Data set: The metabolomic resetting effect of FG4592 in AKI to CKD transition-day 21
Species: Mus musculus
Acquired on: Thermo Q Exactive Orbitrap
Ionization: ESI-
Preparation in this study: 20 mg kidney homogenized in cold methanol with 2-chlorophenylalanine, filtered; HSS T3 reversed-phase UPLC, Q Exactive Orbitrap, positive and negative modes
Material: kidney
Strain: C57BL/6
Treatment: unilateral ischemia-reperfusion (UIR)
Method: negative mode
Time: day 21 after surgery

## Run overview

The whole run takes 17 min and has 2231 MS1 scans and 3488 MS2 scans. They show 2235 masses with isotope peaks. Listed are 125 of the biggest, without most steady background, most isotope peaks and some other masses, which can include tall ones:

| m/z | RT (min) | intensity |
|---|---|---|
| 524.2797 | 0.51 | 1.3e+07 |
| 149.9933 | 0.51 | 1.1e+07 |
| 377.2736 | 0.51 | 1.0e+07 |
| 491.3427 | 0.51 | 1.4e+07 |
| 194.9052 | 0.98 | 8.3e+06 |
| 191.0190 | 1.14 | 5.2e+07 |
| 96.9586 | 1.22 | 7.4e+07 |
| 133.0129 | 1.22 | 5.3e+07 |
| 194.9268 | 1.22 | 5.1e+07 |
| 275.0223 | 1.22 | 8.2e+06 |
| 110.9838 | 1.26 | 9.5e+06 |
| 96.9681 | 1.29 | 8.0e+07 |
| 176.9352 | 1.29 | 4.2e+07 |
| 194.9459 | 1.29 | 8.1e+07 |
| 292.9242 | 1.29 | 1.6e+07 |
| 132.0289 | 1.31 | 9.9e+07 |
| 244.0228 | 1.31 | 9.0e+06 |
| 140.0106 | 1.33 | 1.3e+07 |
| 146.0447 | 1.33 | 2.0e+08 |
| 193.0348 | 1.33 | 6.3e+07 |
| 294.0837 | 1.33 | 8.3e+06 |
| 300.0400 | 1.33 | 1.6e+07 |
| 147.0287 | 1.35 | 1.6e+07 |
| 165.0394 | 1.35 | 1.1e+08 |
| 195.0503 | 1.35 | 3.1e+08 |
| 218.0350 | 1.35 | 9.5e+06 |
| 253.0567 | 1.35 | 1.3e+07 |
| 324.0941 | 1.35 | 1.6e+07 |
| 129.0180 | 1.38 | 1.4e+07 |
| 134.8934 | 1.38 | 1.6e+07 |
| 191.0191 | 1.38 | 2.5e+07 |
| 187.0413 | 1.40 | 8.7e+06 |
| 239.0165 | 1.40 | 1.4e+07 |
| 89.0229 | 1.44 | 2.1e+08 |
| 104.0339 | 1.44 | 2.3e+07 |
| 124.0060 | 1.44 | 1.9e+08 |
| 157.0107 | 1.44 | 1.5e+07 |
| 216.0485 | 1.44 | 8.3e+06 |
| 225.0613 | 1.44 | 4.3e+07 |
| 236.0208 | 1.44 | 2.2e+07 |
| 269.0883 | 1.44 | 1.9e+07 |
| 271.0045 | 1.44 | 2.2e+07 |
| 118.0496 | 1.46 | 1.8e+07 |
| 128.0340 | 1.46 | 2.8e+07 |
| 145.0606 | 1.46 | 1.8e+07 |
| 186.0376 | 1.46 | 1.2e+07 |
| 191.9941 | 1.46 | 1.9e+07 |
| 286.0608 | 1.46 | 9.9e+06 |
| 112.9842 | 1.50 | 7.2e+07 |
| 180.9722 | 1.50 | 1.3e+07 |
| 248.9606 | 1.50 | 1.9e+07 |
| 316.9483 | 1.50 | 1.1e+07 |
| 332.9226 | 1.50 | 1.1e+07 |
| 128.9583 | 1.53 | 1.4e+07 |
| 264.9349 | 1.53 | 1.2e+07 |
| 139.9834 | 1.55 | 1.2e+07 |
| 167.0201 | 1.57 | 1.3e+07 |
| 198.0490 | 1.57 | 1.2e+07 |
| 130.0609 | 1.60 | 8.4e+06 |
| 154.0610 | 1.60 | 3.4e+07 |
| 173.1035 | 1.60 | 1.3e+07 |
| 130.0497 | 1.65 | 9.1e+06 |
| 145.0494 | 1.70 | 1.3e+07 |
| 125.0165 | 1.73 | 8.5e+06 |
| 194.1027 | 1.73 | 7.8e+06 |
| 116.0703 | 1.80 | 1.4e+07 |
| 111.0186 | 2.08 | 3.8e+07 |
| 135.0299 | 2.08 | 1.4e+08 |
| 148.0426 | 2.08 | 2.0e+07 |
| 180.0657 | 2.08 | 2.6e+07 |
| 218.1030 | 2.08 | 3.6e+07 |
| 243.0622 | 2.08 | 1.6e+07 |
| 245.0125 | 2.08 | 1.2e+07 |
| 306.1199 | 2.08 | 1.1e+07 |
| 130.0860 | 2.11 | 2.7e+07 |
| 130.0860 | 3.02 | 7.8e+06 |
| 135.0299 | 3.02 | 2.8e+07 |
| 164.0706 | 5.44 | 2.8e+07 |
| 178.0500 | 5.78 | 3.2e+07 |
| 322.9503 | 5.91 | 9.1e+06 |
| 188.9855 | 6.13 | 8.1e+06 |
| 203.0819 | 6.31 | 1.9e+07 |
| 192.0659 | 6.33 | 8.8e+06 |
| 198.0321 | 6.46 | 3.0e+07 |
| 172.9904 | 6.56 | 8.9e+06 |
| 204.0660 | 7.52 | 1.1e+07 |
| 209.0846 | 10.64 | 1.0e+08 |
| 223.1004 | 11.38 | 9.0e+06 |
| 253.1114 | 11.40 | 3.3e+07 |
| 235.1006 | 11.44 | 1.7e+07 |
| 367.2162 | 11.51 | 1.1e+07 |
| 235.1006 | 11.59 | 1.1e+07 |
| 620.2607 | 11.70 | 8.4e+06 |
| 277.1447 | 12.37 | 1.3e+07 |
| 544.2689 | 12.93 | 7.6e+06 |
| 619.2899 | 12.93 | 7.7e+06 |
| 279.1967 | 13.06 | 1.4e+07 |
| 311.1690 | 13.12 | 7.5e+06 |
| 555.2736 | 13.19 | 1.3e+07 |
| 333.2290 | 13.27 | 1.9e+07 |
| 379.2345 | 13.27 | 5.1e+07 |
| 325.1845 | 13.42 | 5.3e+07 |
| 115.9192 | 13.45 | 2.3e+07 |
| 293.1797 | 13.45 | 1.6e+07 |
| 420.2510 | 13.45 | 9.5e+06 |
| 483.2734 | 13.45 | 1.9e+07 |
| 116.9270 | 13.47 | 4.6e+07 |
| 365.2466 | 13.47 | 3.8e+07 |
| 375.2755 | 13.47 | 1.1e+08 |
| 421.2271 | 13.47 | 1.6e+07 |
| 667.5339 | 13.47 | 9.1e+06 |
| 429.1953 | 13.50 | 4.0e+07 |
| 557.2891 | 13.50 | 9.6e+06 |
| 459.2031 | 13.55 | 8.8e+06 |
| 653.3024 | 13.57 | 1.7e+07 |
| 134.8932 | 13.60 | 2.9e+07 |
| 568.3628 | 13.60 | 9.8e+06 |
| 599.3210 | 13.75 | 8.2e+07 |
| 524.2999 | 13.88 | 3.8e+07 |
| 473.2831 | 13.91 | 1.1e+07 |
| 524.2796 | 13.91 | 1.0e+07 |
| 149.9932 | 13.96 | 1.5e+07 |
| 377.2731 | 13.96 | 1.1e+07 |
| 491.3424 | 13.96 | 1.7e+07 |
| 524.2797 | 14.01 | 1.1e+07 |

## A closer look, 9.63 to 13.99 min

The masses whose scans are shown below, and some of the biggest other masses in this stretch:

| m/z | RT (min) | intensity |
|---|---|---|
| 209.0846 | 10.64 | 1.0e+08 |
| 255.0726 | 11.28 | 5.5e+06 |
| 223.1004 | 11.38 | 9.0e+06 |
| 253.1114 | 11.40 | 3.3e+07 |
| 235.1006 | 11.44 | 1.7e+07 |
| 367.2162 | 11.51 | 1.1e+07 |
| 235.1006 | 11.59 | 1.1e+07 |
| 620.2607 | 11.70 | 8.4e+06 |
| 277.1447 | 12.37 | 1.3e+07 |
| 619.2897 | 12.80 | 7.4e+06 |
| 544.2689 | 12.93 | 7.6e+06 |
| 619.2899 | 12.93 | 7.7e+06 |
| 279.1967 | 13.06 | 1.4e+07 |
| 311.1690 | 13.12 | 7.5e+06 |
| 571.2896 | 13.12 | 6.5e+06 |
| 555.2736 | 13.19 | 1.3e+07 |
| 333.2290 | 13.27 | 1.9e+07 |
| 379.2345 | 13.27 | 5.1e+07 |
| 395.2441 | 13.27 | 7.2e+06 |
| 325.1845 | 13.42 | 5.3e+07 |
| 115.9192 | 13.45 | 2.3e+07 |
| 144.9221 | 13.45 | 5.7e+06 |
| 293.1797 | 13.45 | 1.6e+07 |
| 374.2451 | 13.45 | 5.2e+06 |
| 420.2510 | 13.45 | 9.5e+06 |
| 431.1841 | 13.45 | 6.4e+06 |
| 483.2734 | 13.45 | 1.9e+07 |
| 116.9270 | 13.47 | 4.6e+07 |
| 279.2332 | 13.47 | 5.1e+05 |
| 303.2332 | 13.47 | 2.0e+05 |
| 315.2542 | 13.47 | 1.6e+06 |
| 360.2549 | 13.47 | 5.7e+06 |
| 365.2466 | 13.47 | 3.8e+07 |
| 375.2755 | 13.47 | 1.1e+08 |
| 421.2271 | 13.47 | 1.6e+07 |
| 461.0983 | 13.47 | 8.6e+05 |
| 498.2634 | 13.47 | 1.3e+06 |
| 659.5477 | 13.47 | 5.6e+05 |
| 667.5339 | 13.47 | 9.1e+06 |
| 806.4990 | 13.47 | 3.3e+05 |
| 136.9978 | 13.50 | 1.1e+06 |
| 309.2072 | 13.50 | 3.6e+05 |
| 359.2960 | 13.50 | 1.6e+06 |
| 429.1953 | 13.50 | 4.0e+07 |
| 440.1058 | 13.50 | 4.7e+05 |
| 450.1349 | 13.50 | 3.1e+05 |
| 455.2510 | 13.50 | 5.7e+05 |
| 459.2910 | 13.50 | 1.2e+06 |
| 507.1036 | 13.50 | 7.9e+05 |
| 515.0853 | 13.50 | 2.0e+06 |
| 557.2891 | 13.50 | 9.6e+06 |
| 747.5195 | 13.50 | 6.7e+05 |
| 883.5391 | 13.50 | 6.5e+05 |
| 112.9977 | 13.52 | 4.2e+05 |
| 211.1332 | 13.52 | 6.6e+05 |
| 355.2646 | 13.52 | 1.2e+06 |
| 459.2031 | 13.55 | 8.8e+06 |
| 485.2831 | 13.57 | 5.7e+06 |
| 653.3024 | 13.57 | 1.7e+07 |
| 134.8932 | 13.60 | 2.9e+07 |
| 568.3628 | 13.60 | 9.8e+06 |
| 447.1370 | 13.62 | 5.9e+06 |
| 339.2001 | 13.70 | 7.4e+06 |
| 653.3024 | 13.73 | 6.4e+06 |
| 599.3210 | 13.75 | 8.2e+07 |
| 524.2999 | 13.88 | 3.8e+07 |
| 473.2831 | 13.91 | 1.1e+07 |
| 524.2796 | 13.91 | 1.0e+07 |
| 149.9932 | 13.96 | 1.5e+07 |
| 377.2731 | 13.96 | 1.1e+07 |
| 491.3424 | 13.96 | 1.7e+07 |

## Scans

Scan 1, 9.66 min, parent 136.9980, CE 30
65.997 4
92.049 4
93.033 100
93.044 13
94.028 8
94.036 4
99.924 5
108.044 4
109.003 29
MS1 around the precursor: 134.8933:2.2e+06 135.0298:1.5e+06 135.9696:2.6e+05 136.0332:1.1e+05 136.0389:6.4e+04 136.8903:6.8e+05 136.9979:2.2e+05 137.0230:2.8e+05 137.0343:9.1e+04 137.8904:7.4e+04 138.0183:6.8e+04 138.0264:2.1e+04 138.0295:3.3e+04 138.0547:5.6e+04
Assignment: Tentative composition C5HN2O3-. Another ion of the same compound would help confirm this. The spectrum may be mixed.

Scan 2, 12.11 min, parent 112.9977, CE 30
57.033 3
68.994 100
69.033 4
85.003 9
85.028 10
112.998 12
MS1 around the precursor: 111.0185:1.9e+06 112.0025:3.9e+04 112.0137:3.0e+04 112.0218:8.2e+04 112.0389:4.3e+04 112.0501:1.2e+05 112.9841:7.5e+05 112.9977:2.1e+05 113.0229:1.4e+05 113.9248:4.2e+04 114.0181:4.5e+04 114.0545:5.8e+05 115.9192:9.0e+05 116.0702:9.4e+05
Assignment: C3HN2O3-; most likely C3H2N2O3 as [M-H]-. No structure assigned. Some main peaks are unassigned, so the spectrum may be mixed. The spectrum may be mixed.

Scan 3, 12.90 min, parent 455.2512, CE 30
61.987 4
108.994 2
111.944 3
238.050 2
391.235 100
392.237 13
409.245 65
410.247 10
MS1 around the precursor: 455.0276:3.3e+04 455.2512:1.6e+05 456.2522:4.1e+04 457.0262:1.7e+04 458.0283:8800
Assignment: Candidate ion formulas, none certain: C26H35N2O5-, score 0.53; C21H35N4O7-, score 0.11. Under C26H35N2O5-: assigned product ions: 409.245 C25H33N2O3-, 391.235 C25H31N2O2-. Mass differences fit CH2O2 to 409.245, CH2O2 + H2O to 391.235.

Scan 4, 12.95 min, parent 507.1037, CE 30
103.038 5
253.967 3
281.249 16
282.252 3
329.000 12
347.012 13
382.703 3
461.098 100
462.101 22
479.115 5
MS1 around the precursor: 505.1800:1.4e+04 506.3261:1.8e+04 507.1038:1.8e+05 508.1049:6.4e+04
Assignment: Candidate ion formulas, none certain: C25H19N2O10-, score 0.28; C18H23N2O15-, score 0.14. Mass differences fit CH2O2 to 461.098. Fragments with one fitting formula: 103.038 C4H7O3-.

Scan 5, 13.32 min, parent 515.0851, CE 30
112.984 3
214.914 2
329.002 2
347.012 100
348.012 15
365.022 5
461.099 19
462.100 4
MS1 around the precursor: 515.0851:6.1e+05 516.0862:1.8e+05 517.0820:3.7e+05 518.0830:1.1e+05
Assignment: Candidate ion formulas, none certain: C23H25Cl2O9-, score 0.20.

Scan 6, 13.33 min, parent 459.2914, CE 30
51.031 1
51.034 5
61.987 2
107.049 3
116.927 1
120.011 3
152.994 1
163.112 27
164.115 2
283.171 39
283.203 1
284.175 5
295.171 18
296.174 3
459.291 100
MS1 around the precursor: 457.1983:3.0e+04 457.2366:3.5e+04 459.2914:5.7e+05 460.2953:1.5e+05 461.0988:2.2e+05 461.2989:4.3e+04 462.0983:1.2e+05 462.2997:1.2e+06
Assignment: Composition C31H39O3-; not identified further. A better scan would help confirm this. Estimated probability 0.93.

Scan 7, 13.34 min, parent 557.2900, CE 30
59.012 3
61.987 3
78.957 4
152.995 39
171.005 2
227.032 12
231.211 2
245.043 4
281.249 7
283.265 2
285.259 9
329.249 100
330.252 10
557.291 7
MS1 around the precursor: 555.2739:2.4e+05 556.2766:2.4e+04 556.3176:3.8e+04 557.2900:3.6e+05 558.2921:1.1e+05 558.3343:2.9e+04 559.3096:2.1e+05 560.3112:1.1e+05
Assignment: Peaks explained: 329.249 C22H33O2-, 152.995 C3H6O5P-. A weak lead: LPG 22:5, C28H47O9P, [M-H]-. Estimated probability 0.65.

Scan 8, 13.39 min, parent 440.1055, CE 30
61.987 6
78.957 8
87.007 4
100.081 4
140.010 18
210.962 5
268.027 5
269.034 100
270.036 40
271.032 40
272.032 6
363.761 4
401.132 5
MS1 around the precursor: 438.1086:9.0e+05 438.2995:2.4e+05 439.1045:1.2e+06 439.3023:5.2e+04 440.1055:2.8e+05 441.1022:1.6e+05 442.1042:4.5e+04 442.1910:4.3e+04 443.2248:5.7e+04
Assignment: Candidate ion formulas, none certain: C14H23N3O11P-, score 0.24.

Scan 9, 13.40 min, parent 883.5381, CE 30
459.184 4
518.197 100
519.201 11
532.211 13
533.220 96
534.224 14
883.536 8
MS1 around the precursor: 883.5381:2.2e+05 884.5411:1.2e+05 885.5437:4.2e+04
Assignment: Fragments: 533.220 C32H29N4O4-, 532.211 C34H30NO5-, 518.197 C33H28NO5-. Tentative composition C55H71N4O6-. Estimated probability 0.50.

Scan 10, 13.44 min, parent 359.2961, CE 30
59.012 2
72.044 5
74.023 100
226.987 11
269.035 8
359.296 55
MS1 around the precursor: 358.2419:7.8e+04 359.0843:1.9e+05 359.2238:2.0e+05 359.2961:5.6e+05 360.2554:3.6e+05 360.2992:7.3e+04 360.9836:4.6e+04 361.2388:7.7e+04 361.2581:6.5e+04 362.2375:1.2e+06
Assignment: Fragments with one fitting formula: 74.023 C2H4NO2-, 72.044 C3H6NO-.

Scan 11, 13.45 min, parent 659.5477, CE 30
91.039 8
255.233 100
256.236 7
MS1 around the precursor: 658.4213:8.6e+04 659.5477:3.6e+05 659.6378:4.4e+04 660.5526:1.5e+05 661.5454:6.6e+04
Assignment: Fragment formulas: 255.233 C16H31O2-, 91.039 C3H7O3-. Composition C38H75O8-; not identified further. Estimated probability 0.93.

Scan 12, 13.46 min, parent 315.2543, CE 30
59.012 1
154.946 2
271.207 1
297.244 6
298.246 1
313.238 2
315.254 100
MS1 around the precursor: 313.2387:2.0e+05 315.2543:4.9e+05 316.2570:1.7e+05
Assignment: Tentative composition C18H35O4-. The call may need more than this one scan.

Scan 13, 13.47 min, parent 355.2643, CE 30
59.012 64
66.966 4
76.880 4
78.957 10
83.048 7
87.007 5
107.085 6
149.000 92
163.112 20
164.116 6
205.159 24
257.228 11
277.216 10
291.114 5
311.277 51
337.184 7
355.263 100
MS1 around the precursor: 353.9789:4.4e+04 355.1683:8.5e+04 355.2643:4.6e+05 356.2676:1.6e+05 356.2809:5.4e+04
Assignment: Mass differences fit C6H6 to 277.216. Fragments with one fitting formula: 87.007 C3H3O3-, 59.012 C2H3O2-.

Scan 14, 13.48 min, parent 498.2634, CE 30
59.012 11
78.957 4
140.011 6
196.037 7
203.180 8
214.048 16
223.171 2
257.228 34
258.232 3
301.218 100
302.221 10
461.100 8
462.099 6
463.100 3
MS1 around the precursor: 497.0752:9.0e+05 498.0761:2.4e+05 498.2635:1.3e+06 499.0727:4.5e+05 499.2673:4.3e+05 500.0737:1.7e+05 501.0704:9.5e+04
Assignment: Assigned ions: 301.218 C20H29O2-, 257.228 C19H29-. Fragments are those of a lysophosphatidylethanolamine. Mass fits LPE 20:5, C25H42NO7P, as [M-H]-.

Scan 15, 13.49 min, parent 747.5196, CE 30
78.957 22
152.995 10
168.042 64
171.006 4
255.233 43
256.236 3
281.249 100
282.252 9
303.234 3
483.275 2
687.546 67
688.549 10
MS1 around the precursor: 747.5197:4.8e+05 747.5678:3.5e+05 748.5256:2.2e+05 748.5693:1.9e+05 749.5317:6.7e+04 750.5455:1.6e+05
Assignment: Assigned product ions: 281.249 C18H33O2-, 255.233 C16H31O2-, 152.995 C3H6O5P-, 78.957 O3P-. C40H76O10P-; most likely C40H77O10P as [M-H]-. No structure assigned. Estimated probability 0.97.

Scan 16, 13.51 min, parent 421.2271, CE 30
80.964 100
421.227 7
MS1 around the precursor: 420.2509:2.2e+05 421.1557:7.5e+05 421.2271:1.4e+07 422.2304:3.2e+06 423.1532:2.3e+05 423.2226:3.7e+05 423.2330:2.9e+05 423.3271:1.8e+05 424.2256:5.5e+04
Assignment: Tentative composition C20H37O7S-. A better scan would help confirm this. Estimated probability 0.72.
Ranked candidates for C20H38O7S [M-H]-: Docusate, CCCCC(CC)COC(=O)CC(C(=O)OCC(CC)CCCC)S(=O)(=O)O 0.13; 1,4-dioctoxy-1,4-dioxobutane-2-sulfonic acid, CCCCCCCCOC(=O)CC(C(=O)OCCCCCCCC)S(=O)(=O)O 0.03; other 0.84

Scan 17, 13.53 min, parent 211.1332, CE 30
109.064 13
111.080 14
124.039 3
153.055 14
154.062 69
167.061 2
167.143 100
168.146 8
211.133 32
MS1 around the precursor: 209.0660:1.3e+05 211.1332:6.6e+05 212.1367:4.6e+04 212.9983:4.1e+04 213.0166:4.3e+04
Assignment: Assigned ions: 167.143 C11H19O-, 153.055 C8H9O3-, 111.080 C7H11O-. C12H19O3-; most likely C12H20O3 as [M-H]-. No structure assigned. Estimated probability 0.98.
Ranked candidates for C12H20O3 [M-H]-: 2-tert-butyl-5,5-dimethyl-4-oxohex-2-enoic acid, CC(C)(C)C(=O)C=C(C(=O)O)C(C)(C)C 0.06; 3,3-bis(2-methylpropyl)oxolane-2,5-dione, CC(C)CC1(CC(C)C)CC(=O)OC1=O 0.06; 3,5-ditert-butyl-5-hydroxyfuran-2-one, CC(C)(C)C1=CC(O)(C(C)(C)C)OC1=O 0.06; 3,4-ditert-butyloxolane-2,5-dione, CC(C)(C)C1C(=O)OC(=O)C1C(C)(C)C 0.03; other 0.79

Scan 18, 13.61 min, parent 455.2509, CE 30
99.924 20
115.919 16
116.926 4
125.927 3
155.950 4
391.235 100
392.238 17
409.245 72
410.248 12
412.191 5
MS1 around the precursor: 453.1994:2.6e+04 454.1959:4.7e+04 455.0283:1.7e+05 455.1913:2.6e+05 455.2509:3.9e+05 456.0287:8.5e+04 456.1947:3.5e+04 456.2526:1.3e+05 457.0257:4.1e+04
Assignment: Mass differences fit CH2O2 to 409.245, CH2O2 + H2O to 391.235. The spectrum may be mixed.

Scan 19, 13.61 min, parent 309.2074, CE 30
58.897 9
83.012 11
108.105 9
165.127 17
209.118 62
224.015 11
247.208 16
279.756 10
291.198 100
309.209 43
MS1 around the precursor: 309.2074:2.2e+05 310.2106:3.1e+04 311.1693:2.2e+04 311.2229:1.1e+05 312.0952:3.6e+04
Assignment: Composition C18H29O4-; not identified further. A better scan would help confirm this.

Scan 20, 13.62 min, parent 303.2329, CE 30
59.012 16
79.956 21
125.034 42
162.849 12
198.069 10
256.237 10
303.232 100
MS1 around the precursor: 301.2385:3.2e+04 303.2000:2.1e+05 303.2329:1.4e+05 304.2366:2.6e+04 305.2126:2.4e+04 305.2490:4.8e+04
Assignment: Tentative composition C20H31O2-. Possibly formed in the source. The spectrum may be mixed.

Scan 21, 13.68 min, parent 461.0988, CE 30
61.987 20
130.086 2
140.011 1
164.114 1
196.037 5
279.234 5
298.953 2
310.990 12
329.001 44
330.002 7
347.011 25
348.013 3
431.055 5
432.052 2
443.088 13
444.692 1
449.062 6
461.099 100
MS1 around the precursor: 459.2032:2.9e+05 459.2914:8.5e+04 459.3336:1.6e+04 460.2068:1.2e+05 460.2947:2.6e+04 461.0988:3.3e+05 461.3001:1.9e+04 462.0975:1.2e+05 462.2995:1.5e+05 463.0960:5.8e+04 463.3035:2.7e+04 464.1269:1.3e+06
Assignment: Candidate ion formulas, none certain: C21H21N2O8S-, score 0.13. Mass differences fit H2O to 443.088.

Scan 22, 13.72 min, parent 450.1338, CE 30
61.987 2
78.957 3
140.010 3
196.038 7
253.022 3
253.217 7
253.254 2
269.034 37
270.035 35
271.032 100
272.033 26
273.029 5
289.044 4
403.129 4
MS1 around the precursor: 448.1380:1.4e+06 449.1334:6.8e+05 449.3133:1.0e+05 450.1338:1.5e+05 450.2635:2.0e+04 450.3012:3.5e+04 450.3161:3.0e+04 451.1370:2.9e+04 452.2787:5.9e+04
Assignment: Candidate ion formulas, none certain: C16H24N3O12-, score 0.66; C21H25NO8P-, score 0.18.

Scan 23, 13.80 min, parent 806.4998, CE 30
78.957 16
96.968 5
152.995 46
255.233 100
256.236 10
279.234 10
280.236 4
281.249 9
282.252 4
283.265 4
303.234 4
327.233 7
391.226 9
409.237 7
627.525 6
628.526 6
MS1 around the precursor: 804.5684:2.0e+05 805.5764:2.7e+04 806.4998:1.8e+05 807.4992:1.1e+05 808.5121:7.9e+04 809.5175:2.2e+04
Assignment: Fragments: 279.234 C18H31O2-, 255.233 C16H31O2-, 152.995 C3H6O5P-, 78.957 O3P-. [M-H]- of PS 38:6, C44H74NO10P. Estimated probability 0.93.

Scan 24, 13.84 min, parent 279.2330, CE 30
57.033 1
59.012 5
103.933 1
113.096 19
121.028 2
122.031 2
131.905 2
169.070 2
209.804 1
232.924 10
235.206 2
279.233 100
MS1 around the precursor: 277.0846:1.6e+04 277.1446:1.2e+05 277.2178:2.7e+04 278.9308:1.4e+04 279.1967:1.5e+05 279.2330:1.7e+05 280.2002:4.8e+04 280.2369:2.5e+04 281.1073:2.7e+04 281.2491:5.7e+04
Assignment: Assigned ions: 235.206 C16H27O-, 113.096 C7H13O-, 59.012 C2H3O2-. Composition C18H31O2-; not identified further. Estimated probability 1.00. Class: Fatty Acyls. Possibly formed in the source.

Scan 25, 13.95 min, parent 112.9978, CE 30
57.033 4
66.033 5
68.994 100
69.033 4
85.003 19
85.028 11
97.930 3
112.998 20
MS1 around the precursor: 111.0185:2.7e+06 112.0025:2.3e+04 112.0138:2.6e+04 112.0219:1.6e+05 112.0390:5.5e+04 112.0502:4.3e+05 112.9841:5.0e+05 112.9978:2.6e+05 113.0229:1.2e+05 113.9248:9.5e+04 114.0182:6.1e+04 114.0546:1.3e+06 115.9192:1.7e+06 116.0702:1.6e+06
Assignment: C3HN2O3-; most likely C3H2N2O3 as [M-H]-. No structure assigned. The spectrum may be mixed.

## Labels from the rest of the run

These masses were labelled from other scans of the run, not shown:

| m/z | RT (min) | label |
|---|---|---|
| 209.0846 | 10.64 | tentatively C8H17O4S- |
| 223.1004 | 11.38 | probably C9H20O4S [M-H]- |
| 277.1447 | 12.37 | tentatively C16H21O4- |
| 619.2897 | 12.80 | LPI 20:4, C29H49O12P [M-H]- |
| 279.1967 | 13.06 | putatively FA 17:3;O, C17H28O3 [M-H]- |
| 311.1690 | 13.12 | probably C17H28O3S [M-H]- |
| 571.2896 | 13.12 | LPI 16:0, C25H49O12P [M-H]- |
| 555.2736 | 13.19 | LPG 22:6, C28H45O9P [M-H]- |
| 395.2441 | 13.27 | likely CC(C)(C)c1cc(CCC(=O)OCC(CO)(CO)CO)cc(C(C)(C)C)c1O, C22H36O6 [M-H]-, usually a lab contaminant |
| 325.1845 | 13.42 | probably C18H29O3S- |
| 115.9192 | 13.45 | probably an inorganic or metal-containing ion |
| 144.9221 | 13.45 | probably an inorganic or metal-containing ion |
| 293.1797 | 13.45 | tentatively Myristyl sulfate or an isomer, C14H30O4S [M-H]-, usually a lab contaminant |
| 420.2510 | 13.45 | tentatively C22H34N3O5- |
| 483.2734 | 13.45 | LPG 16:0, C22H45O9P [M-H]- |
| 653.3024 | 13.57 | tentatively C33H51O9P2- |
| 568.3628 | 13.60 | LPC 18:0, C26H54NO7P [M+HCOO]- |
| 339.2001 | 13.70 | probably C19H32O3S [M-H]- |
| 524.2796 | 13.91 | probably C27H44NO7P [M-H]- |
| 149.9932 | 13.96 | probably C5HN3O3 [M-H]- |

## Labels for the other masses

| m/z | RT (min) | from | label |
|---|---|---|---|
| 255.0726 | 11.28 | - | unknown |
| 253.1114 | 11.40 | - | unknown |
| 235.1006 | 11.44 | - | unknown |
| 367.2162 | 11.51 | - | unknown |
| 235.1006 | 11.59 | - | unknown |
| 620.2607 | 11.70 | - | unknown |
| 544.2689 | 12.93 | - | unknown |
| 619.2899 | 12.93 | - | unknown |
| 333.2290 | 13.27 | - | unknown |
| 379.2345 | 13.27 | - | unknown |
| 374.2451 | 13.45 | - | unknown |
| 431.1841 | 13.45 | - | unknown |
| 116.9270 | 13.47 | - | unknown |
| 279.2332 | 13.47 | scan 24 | C18H31O2- |
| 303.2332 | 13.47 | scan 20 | tentatively C20H31O2- (the spectrum may be mixed) |
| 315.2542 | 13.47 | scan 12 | tentatively C18H35O4- |
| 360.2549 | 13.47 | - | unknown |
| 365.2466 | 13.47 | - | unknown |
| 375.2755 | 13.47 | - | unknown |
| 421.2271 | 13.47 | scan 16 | tentatively C20H37O7S- |
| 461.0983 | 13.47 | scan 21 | unknown |
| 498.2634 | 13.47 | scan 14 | LPE 20:5, C25H42NO7P [M-H]- |
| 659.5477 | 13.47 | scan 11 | C38H75O8- |
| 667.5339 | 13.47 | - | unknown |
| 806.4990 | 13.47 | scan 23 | PS 38:6, C44H74NO10P [M-H]- |
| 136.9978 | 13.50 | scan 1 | tentatively C5HN2O3- (the spectrum may be mixed) |
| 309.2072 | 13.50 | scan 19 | probably C18H29O4- |
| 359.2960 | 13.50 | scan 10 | unknown |
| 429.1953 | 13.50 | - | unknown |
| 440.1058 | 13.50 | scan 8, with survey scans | probably an isotope peak of 437.1079 |
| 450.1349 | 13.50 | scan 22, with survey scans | probably an isotope peak of 447.1370 |
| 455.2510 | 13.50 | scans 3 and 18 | unknown |
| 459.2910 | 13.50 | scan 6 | probably C31H39O3- |
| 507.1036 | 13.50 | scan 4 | unknown |
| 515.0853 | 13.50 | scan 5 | unknown |
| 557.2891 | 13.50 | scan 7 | tentatively LPG 22:5, C28H47O9P [M-H]- |
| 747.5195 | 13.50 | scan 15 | probably C40H77O10P [M-H]- |
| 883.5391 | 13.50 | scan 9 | tentatively C55H71N4O6- |
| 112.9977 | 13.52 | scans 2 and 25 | probably C3H2N2O3 [M-H]- (the spectrum may be mixed) |
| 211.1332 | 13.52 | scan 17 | probably C12H20O3 [M-H]- |
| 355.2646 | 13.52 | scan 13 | unknown |
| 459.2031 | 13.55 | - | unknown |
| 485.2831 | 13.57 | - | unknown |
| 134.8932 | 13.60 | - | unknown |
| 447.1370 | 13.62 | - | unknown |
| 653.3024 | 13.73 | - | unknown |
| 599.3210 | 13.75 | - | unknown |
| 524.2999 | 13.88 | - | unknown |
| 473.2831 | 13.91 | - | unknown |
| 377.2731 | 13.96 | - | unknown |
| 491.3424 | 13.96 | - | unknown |